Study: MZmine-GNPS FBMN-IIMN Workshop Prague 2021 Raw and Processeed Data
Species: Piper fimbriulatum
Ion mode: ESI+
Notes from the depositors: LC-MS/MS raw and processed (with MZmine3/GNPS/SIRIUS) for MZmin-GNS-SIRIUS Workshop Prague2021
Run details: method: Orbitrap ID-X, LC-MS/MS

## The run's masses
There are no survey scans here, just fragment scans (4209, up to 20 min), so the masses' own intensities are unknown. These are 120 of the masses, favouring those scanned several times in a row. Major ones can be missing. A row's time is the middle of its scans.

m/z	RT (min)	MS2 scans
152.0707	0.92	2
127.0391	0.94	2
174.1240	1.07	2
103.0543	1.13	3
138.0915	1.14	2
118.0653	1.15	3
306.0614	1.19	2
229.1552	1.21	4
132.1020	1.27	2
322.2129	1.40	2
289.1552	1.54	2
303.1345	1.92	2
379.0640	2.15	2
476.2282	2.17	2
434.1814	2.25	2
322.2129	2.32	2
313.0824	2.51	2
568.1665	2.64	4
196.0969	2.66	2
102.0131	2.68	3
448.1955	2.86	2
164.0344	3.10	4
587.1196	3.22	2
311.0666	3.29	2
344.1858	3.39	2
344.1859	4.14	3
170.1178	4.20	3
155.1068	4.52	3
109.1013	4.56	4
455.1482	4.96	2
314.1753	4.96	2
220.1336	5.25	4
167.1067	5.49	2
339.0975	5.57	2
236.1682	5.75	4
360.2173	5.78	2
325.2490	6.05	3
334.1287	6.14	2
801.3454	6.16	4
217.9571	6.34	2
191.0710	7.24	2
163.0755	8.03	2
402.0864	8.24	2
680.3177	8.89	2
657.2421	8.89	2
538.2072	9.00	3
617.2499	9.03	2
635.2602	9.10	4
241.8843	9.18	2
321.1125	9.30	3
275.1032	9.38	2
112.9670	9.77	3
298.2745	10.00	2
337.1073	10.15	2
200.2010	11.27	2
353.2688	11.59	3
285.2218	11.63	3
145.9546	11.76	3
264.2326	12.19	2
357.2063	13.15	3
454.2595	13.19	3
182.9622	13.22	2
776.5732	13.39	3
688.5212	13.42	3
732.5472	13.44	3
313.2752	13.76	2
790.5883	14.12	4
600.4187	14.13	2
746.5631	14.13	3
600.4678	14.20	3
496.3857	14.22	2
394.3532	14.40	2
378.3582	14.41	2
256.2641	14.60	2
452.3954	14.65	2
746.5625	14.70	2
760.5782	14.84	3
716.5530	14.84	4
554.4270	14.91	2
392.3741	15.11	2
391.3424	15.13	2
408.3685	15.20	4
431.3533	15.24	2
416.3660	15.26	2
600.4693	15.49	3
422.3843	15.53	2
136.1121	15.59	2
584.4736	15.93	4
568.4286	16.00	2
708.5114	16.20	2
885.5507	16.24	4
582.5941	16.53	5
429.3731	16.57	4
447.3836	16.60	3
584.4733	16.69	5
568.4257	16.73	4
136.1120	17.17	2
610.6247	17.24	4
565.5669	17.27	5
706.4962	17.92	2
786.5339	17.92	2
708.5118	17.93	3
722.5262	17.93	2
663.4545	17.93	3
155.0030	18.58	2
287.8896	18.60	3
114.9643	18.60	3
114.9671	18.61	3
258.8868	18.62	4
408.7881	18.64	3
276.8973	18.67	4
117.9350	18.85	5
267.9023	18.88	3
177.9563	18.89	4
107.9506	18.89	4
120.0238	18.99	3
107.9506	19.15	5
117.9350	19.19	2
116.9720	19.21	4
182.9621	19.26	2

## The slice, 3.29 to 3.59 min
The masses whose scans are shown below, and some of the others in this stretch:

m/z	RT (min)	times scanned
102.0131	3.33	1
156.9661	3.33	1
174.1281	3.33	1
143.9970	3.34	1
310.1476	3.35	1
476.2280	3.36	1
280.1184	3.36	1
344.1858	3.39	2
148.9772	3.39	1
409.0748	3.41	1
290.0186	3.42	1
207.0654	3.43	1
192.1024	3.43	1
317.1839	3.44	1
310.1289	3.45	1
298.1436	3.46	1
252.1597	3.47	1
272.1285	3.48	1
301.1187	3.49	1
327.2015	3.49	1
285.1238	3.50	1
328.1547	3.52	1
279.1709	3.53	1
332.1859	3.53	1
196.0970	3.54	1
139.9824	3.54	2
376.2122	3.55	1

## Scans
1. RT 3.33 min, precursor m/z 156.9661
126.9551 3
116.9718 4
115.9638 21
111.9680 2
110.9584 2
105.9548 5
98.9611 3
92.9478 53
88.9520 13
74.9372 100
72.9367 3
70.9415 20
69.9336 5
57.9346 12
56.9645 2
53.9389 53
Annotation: Likely inorganic or metal-containing ion.

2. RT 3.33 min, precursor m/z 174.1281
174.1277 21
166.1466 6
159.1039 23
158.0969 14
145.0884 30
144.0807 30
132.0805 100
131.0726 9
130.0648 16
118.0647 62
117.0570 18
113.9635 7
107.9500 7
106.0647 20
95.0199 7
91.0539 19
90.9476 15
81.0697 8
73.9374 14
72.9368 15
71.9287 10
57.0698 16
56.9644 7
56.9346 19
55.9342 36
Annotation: C12H16N+; most likely C12H15N as [M+H]+. No structure assigned.
Possible structures for C12H15N [M+H]+ (probability): 0.46 2,2,4-Trimethyl-1,2-dihydroquinoline, CC1=CC(C)(C)Nc2ccccc21; 0.06 2,2,3-trimethyl-1H-quinoline, CC1=Cc2ccccc2NC1(C)C; 0.48 something else
Fragment ions: 57.0698: C4H9+; 81.0697: C6H9+ (C6H7N lost); 91.0539: C7H7+ (C5H9N lost); 106.0647: C7H8N+ (C5H8 lost); 117.0570: C8H7N+•; 118.0647: C8H8N+ (C4H8 lost); 130.0648: C9H8N+ (C3H8 lost); 132.0805: C9H10N+ (C3H6 lost); 144.0807: C10H10N+ (C2H6 lost); 145.0884: C10H11N+•; 158.0969: C11H12N+ (CH4 lost); 159.1039: C11H13N+•; 174.1277: C12H16N+ (precursor)

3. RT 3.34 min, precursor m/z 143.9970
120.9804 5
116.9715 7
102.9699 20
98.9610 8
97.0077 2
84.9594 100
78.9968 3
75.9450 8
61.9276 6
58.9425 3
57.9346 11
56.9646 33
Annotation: Likely inorganic or metal-containing ion.

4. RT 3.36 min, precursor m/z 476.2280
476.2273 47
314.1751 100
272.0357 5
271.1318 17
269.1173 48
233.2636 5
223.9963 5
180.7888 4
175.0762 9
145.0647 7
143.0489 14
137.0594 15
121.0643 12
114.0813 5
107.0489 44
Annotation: Ion formula probably C25H34NO8+.
Possible structures for C25H34NO8 [M]+ (probability): 0.18 COc1cc2c(cc1O)C(Cc1ccc(OC3OC(CO)C(O)C(O)C3O)cc1)[N+](C)(C)CC2; 0.82 something else
Fragment ions: 107.0489: C7H7O+; 121.0643: C8H9O+; 137.0594: C8H9O2+; 143.0489: C10H7O+; 145.0647: C10H9O+; 269.1173: C17H17O3+; 271.1318: C17H19O3+; 314.1751: C19H24NO3+; 476.2273: C25H34NO8+ (precursor)

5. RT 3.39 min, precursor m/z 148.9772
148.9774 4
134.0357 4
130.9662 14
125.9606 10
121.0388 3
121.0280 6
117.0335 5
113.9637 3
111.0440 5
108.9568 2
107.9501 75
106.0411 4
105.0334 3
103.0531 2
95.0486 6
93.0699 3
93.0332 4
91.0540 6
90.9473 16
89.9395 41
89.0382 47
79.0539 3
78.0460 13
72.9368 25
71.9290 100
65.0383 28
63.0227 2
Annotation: Likely inorganic or metal-containing ion.

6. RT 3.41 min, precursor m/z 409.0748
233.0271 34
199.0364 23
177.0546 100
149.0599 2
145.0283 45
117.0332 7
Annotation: [M+Na]+ of C16H18O11; best candidate, uncertain: O-Feruloylgalactaric acid, COc1cc(C=CC(=O)OC(C(=O)O)C(O)C(O)C(O)C(=O)O)ccc1O. Class: Organooxygen compounds.
Possible structures for C16H18O11 [M+Na]+ (probability): 0.51 O-Feruloylgalactaric acid, COc1cc(C=CC(=O)OC(C(=O)O)C(O)C(O)C(O)C(=O)O)ccc1O; 0.49 something else
Fragment ions: 117.0332: C8H5O+; 145.0283: C9H5O2+; 177.0546: C10H9O3+; 199.0364: C10H8NaO3+; 233.0271: C6H10NaO8+

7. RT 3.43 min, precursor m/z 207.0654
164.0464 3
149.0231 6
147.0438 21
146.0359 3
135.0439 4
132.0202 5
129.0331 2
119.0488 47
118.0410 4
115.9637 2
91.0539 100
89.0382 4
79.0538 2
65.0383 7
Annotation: Composition C11H11O4+; not identified further. Class: Cinnamic acids and derivatives.
Fragment ions: 65.0383: C5H5+; 89.0382: C7H5+; 91.0539: C7H7+; 119.0488: C8H7O+ (C3H4O3 lost); 135.0439: C8H7O2+ (C3H4O2 lost); 147.0438: C9H7O2+ (C2H4O2 lost); 149.0231: C8H5O3+ (C3H6O lost)

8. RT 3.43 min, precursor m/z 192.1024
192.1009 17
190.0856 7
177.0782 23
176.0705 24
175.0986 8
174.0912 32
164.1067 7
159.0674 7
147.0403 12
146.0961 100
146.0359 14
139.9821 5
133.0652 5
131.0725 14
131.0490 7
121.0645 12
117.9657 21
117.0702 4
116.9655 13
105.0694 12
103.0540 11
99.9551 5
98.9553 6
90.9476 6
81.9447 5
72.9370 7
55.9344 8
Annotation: Composition C11H14NO2+; not identified further.
Fragment ions: 103.0540: C8H7+ (C3H7NO2 lost); 105.0694: C8H9+ (C3H5NO2 lost); 117.0702: C9H9+ (C2H5NO2 lost); 121.0645: C8H9O+ (C3H5NO lost); 131.0490: C9H7O+ (C2H7NO lost); 131.0725: C9H9N+•; 133.0652: C9H9O+ (C2H5NO lost); 146.0359: C9H6O2+•; 146.0961: C10H12N+ (CH2O2 lost); 164.1067: C10H14NO+ (CO lost); 174.0912: C11H12NO+ (H2O lost); 176.0705: C10H10NO2+ (CH4 lost); 177.0782: C10H11NO2+•; 192.1009: C11H14NO2+ (precursor)

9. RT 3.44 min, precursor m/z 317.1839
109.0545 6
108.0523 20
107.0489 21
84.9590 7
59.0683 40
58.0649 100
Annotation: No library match. No formula scored well. Fragments with one fitting formula: 107.0489 C7H7O+, 58.0649 C3H8N+.

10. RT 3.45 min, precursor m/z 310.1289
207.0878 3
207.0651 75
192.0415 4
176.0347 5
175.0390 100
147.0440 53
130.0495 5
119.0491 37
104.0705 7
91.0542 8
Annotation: Composition C15H20NO6+; not identified further. Class: Cinnamic acids and derivatives.
Fragment ions: 91.0542: C7H7+; 104.0705: C4H10NO2+; 119.0491: C8H7O+; 130.0495: C5H8NO3+; 147.0440: C9H7O2+; 175.0390: C10H7O3+; 176.0347: C9H6NO3+; 207.0651: C11H11O4+

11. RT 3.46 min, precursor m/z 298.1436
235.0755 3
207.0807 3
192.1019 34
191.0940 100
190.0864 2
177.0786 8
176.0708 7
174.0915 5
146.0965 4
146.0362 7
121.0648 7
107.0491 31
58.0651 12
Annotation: C18H20NO3+; most likely C18H20NO3 as [M]+. No structure assigned.
Possible structures for C18H20NO3 [M]+ (probability): 0.50 C[N+]1(C)C=Cc2cc(O)c(O)cc2C1Cc1ccc(O)cc1; 0.50 something else
Fragment ions: 58.0651: C3H8N+; 107.0491: C7H7O+; 121.0648: C8H9O+; 174.0915: C11H12NO+; 176.0708: C10H10NO2+; 191.0940: C11H13NO2+•; 192.1019: C11H14NO2+

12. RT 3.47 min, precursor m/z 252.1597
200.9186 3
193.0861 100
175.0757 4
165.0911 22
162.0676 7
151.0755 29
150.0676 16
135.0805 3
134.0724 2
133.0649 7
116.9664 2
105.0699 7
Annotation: Composition C14H22NO3+; not identified further.
Fragment ions: 105.0699: C8H9+; 133.0649: C9H9O+; 150.0676: C9H10O2+•; 151.0755: C9H11O2+; 165.0911: C10H13O2+ (C4H9NO lost); 175.0757: C11H11O2+; 193.0861: C11H13O3+ (C3H9N lost)

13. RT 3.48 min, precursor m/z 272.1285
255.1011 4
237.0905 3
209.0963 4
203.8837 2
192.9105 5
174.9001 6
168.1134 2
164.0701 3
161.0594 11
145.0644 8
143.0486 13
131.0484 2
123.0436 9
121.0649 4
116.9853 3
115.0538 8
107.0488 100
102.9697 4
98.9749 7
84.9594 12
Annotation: [M+H]+, C16H17NO3, Oc1ccc(CC2NCCc3cc(O)c(O)cc32)cc1, Higenamine [level 2] Isomers are not excluded. Class: Isoquinolines and derivatives.
Fragment ions: 107.0488: C7H7O+ hydroxybenzyl; 115.0538: C9H7+; 121.0649: C8H9O+; 123.0436: C7H7O2+; 131.0484: C9H7O+; 143.0486: C10H7O+; 145.0644: C10H9O+; 161.0594: C10H9O2+; 164.0701: C9H10NO2+ (*C1NCCc2cc(O)c(O)cc21); 209.0963: C15H13O+ (CH5NO2 lost); 237.0905: C16H13O2+ (H2O + NH3 lost)

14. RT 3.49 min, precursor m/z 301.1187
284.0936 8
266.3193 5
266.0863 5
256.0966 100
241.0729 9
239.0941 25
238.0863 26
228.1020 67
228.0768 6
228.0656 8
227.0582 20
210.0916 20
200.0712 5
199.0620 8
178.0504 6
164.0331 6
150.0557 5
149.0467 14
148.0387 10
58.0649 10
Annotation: Composition C16H17N2O4+; not identified further.
Fragment ions: 58.0649: C3H8N+; 148.0387: C8H6NO2+; 149.0467: C8H7NO2+•; 164.0331: C8H6NO3+; 178.0504: C9H8NO3+; 210.0916: C14H12NO+ (C2H5NO3 lost); 228.0656: C13H10NO3+ (C3H7NO lost); 228.1020: C14H14NO2+ (C2H3NO2 lost); 238.0863: C15H12NO2+ (CH5NO2 lost); 239.0941: C15H13NO2+•; 256.0966: C15H14NO3+ (CH3NO lost)

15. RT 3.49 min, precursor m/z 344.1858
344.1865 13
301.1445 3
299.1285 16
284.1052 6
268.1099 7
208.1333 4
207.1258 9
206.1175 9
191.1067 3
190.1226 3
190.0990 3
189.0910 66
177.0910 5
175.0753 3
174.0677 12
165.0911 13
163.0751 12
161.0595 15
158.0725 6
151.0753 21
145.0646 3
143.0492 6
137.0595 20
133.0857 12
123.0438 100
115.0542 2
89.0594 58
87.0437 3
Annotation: Composition C20H26NO4+; not identified further. Class: Isoquinolines and derivatives.
Fragment ions: 123.0438: C7H7O2+; 137.0595: C8H9O2+; 143.0492: C10H7O+; 151.0753: C9H11O2+; 161.0595: C10H9O2+; 163.0751: C10H11O2+; 165.0911: C10H13O2+; 174.0677: C11H10O2+•; 177.0910: C11H13O2+; 189.0910: C12H13O2+; 206.1175: C12H16NO2+; 344.1865: C20H26NO4+ (precursor)

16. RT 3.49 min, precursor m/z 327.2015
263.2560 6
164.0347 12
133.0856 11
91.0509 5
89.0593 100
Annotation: C14H30O8, seen as [M+H]+; assigned to heptaethylene glycol, OCCOCCOCCOCCOCCOCCOCCO. Class: Organooxygen compounds.
Possible structures for C14H30O8 [M+H]+ (probability): 0.97 heptaethylene glycol, OCCOCCOCCOCCOCCOCCOCCO; 0.03 something else
Fragment ions: 89.0593: C4H9O2+ (*CCOCCO); 133.0856: C6H13O3+ (*CCOCCOCCO)

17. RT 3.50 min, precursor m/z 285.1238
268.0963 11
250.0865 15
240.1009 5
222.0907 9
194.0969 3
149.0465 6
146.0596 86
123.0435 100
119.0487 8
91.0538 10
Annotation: Composition C16H17N2O3+; not identified further.
Fragment ions: 91.0538: C7H7+; 119.0487: C8H7O+; 123.0435: C7H7O2+; 146.0596: C9H8NO+; 222.0907: C15H12NO+ (CH5NO2 lost); 240.1009: C15H14NO2+ (CH3NO lost); 250.0865: C16H12NO2+ (H2O + NH3 lost); 268.0963: C16H14NO3+ (NH3 lost)

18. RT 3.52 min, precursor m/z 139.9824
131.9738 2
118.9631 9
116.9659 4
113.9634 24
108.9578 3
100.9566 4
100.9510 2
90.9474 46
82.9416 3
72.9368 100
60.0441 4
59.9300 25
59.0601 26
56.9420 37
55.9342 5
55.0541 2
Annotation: Likely inorganic or metal-containing ion.

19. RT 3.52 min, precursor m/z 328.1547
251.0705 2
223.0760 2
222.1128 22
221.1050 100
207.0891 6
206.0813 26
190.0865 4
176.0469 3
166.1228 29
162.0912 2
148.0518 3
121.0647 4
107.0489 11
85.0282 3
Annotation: Composition C19H22NO4+; not identified further.
Fragment ions: 107.0489: C7H7O+; 166.1228: C10H16NO+; 206.0813: C11H12NO3+; 221.1050: C12H15NO3+•; 222.1128: C12H16NO3+

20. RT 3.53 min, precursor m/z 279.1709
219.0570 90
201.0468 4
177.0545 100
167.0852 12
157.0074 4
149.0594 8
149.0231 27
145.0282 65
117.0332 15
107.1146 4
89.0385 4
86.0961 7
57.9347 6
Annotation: [M+H]+ of C15H22N2O3; best candidate, uncertain: Feruloylcadaverine, COc1cc(C=CC(=O)NCCCCCN)ccc1O. Class: Cinnamic acids and derivatives.
Possible structures for C15H22N2O3 [M+H]+ (probability): 0.69 Feruloylcadaverine, COc1cc(C=CC(=O)NCCCCCN)ccc1O; 0.31 something else
Fragment ions: 86.0961: C5H12N+; 89.0385: C7H5+; 117.0332: C8H5O+; 145.0282: C9H5O2+; 149.0231: C8H5O3+; 149.0594: C9H9O2+; 167.0852: C13H11+; 177.0545: C10H9O3+

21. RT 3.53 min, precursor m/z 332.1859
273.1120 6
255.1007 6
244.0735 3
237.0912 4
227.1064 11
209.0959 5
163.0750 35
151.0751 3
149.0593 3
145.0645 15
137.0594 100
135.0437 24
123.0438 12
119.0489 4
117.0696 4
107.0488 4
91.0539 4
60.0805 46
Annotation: Composition C19H26NO4+; not identified further.
Fragment ions: 60.0805: C3H10N+; 91.0539: C7H7+; 117.0696: C9H9+; 119.0489: C8H7O+; 123.0438: C7H7O2+; 135.0437: C8H7O2+; 137.0594: C8H9O2+; 145.0645: C10H9O+; 163.0750: C10H11O2+; 227.1064: C15H15O2+; 237.0912: C16H13O2+; 255.1007: C16H15O3+; 273.1120: C16H17O4+ (C3H9N lost)

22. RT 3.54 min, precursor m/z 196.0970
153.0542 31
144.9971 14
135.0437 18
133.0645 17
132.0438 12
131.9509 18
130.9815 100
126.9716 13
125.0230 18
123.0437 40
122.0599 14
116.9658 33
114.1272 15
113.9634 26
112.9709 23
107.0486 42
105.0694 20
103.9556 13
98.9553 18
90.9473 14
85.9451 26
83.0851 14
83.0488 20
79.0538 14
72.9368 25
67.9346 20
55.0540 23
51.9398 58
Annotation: C10H14NO3+; most likely C10H13NO3 as [M+H]+. No structure assigned. Some main peaks are unassigned, so the spectrum may be mixed.

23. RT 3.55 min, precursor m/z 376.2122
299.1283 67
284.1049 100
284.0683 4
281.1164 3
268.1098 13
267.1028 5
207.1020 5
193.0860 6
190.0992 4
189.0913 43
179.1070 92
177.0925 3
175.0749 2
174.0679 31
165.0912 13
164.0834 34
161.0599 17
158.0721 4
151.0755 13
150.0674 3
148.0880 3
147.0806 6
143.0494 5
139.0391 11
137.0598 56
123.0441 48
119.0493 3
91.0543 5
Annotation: Composition C21H30NO5+; not identified further.
Fragment ions: 91.0543: C7H7+; 123.0441: C7H7O2+; 137.0598: C8H9O2+; 139.0391: C7H7O3+; 143.0494: C10H7O+; 147.0806: C10H11O+; 151.0755: C9H11O2+; 161.0599: C10H9O2+; 164.0834: C10H12O2+•; 165.0912: C10H13O2+; 174.0679: C11H10O2+•; 179.1070: C11H15O2+; 189.0913: C12H13O2+; 193.0860: C11H13O3+; 207.1020: C12H15O3+

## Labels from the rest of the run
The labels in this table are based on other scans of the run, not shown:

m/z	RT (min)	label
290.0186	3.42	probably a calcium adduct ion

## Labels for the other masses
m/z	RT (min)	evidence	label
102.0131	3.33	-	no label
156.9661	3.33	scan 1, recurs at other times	probably an inorganic or metal-containing ion (perhaps background, or a peak's tail)
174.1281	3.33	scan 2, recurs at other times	probably C12H15N [M+H]+ (perhaps background, or a peak's tail)
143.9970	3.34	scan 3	probably an inorganic or metal-containing ion
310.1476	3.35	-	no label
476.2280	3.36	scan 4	tentatively C25H34NO8+
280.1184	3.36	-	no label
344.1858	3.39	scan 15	C20H26NO4+
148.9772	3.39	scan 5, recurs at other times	probably an inorganic or metal-containing ion (perhaps background, or a peak's tail)
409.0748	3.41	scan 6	tentatively O-Feruloylgalactaric acid, C16H18O11 [M+Na]+
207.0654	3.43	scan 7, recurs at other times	C11H11O4+ (perhaps background, or a peak's tail)
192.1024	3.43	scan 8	C11H14NO2+
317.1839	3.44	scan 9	no label
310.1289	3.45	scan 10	C15H20NO6+
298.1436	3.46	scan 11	probably C18H20NO3 [M]+
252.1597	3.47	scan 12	C14H22NO3+
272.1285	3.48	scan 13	putatively Higenamine, C16H17NO3 [M+H]+
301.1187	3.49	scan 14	C16H17N2O4+
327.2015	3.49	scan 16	heptaethylene glycol, C14H30O8 [M+H]+, usually a lab contaminant
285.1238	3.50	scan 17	C16H17N2O3+
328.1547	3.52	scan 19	C19H22NO4+
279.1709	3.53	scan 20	tentatively Feruloylcadaverine, C15H22N2O3 [M+H]+
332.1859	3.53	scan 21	C19H26NO4+
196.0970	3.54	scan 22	probably C10H13NO3 [M+H]+ (the spectrum may be mixed)
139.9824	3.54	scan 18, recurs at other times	probably an inorganic or metal-containing ion (perhaps background, or a peak's tail)
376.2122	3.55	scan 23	C21H30NO5+